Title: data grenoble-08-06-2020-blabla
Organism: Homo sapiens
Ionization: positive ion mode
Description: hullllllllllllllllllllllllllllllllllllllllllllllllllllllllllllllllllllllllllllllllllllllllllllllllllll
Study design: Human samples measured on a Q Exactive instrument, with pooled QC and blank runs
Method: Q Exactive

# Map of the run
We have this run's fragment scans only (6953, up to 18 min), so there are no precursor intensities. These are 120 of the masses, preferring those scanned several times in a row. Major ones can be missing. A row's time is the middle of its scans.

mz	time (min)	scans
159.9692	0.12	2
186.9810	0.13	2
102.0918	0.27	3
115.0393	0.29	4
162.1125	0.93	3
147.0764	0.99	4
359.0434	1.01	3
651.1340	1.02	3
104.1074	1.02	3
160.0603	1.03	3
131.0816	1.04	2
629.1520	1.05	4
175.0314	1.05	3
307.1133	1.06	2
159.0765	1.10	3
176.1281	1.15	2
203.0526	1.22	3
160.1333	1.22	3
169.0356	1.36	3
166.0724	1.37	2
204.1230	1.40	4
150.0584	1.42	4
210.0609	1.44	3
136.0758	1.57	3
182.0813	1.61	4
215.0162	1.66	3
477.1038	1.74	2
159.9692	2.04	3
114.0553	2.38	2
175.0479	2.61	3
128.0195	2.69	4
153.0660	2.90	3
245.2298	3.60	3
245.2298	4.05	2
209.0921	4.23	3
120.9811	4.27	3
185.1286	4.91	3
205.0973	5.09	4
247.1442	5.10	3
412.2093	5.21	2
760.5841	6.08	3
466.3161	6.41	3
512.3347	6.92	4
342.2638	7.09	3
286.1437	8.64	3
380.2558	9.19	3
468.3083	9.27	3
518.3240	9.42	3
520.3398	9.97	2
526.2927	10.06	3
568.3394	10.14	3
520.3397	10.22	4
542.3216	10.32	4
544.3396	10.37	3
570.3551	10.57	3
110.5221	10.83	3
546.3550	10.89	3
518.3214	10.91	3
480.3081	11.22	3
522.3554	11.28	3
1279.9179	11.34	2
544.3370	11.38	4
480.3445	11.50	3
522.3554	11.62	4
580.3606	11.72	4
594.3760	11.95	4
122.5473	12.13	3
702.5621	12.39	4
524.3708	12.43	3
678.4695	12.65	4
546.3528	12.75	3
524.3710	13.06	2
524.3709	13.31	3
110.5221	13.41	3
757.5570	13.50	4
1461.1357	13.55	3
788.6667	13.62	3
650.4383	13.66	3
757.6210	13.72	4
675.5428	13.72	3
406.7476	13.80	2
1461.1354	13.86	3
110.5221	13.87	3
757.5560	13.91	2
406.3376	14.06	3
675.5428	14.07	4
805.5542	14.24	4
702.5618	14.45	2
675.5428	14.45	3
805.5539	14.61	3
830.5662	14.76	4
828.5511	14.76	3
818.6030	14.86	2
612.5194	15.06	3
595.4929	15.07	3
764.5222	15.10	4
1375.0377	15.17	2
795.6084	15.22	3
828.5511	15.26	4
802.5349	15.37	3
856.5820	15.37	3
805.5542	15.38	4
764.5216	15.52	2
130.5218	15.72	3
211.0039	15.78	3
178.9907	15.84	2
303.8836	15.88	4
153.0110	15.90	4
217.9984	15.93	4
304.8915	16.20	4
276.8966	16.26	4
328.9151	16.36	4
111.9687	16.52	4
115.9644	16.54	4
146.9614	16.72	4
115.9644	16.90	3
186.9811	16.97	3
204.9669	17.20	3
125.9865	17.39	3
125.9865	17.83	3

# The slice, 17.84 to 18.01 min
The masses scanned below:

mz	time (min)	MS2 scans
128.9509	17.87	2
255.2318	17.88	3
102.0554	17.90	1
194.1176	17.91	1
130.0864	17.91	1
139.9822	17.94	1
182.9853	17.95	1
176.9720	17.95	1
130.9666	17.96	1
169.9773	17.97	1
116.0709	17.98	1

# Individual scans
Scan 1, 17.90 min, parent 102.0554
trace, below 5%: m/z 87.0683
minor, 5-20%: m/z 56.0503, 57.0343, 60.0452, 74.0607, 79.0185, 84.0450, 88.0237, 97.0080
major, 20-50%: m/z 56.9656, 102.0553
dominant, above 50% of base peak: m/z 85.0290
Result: Likely formula C4H7NO2 ([M+H]+, ion C4H8NO2+). Confidence 0.75.
Peaks: m/z 102.0553 precursor | m/z 85.0290 C4H5O2+ (NH3 lost) | m/z 84.0450 C4H6NO+ (H2O lost) | m/z 74.0607 C3H8NO+ (CO lost) | m/z 60.0452 C2H6NO+ (C2H2O lost) | m/z 57.0343 C3H5O+ (CH3NO lost) | m/z 56.0503 C3H6N+ (CH2O2 lost)
Ranked candidates for C4H7NO2 [M+H]+: Acetoacetamide, CC(=O)CC(N)=O (0.17) | not listed (0.83)

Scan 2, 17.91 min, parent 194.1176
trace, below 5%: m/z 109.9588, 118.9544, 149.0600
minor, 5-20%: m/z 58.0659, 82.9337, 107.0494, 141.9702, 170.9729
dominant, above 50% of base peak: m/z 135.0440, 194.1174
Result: Likely formula C11H15NO2 ([M+H]+, ion C11H16NO2+). This scan alone may not settle the call. Confidence 0.72.
Peaks: m/z 194.1174 precursor | m/z 149.0600 C9H9O2+ (C2H7N lost) | m/z 135.0440 C8H7O2+ (C3H9N lost) | m/z 107.0494 C7H7O+ (C4H9NO lost) | m/z 58.0659 C3H8N+

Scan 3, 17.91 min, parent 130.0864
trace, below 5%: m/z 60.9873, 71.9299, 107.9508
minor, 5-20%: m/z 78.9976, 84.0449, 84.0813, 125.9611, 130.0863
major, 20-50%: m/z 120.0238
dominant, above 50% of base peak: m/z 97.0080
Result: Ion formula probably C6H12NO2+. This spectrum alone may not be enough to confirm it. Much of the strong signal is not assigned to this ion.

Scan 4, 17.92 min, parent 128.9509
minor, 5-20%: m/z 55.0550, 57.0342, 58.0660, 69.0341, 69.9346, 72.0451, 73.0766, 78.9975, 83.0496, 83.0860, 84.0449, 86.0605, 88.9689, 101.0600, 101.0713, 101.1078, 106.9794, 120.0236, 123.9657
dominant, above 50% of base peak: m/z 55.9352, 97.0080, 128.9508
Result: Ion formula probably C2H3Cl2O2+. This spectrum alone may not be enough to confirm it.

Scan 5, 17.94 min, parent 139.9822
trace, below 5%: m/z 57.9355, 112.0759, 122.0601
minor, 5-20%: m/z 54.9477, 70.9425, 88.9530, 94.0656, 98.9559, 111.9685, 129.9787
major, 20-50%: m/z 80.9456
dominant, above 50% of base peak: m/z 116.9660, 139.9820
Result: Likely inorganic or metal-containing ion. Confidence 0.80.

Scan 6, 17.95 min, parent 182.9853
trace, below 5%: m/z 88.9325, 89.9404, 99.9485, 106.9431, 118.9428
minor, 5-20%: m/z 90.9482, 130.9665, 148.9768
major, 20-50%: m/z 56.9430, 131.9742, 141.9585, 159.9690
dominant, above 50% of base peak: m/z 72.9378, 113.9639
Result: Likely inorganic or metal-containing ion. Confidence 0.80.

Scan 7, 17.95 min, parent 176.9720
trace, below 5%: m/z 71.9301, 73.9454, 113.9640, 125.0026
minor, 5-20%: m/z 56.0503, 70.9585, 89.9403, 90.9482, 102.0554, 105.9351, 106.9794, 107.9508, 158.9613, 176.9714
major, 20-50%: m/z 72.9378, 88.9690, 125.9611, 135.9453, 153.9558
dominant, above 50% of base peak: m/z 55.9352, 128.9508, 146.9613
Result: Likely inorganic or metal-containing ion. Confidence 0.80.

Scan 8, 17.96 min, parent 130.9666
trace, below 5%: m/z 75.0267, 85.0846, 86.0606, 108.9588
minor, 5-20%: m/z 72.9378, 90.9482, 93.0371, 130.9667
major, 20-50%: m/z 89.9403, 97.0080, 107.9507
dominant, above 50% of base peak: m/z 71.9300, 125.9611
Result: Likely inorganic or metal-containing ion. Confidence 0.80.

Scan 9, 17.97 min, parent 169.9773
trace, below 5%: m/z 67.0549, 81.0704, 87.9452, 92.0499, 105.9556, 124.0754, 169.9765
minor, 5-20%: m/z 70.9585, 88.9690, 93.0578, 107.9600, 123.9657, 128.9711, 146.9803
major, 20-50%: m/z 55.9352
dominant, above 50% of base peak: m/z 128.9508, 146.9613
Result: Likely inorganic or metal-containing ion. Confidence 0.80.

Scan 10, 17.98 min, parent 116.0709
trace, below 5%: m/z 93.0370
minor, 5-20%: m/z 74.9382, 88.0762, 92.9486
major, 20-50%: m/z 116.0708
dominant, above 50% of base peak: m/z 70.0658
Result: Likely Proline, O=C(O)C1CCCN1 (C5H9NO2, [M+H]+). Confidence 0.78. Likely class: Carboxylic acids and derivatives.
Peaks: m/z 116.0708 precursor | m/z 88.0762 C4H10NO+ (CO lost) | m/z 70.0658 C4H8N+ pyrrolinium (proline/pyrrolidine immonium)
Ranked candidates for C5H9NO2 [M+H]+: Proline, O=C(O)C1CCCN1 (0.78) | 2-(prop-1-enylamino)acetic acid, CC=CNCC(=O)O (0.03) | not listed (0.19)

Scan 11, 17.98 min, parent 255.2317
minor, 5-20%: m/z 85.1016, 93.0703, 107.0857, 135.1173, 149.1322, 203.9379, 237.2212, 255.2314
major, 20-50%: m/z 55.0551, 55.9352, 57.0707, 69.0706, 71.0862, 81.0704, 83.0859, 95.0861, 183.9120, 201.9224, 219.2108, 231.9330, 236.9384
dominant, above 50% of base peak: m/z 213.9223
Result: Ion formula C16H31O2+; adduct and structure open. Confidence 0.99.
Peaks: m/z 255.2314 precursor | m/z 237.2212 C16H29O+ (H2O lost) | m/z 219.2108 C16H27+ (2 H2O lost) | m/z 135.1173 C10H15+ | m/z 107.0857 C8H11+ | m/z 95.0861 C7H11+ | m/z 93.0703 C7H9+ | m/z 85.1016 C6H13+ | m/z 83.0859 C6H11+ | m/z 81.0704 C6H9+ | m/z 71.0862 C5H11+ | m/z 69.0706 C5H9+ | m/z 57.0707 C4H9+ | m/z 55.0551 C4H7+

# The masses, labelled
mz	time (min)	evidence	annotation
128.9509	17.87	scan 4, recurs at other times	tentatively C2H3Cl2O2+ (perhaps background, or a peak's tail)
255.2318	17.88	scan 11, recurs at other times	C16H31O2+ (perhaps background, or a peak's tail)
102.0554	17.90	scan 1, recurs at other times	probably C4H7NO2 [M+H]+ (perhaps background, or a peak's tail)
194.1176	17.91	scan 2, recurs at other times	probably C11H15NO2 [M+H]+ (perhaps background, or a peak's tail)
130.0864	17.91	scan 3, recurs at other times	tentatively C6H12NO2+ (the spectrum may be mixed) (perhaps background, or a peak's tail)
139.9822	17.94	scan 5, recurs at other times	probably an inorganic or metal-containing ion (perhaps background, or a peak's tail)
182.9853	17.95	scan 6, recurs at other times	probably an inorganic or metal-containing ion (perhaps background, or a peak's tail)
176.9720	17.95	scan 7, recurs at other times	probably an inorganic or metal-containing ion (perhaps background, or a peak's tail)
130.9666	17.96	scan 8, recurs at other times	probably an inorganic or metal-containing ion (perhaps background, or a peak's tail)
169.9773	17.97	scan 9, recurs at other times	probably an inorganic or metal-containing ion (perhaps background, or a peak's tail)
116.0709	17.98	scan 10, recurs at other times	likely Proline, C5H9NO2 [M+H]+ (perhaps background, or a peak's tail)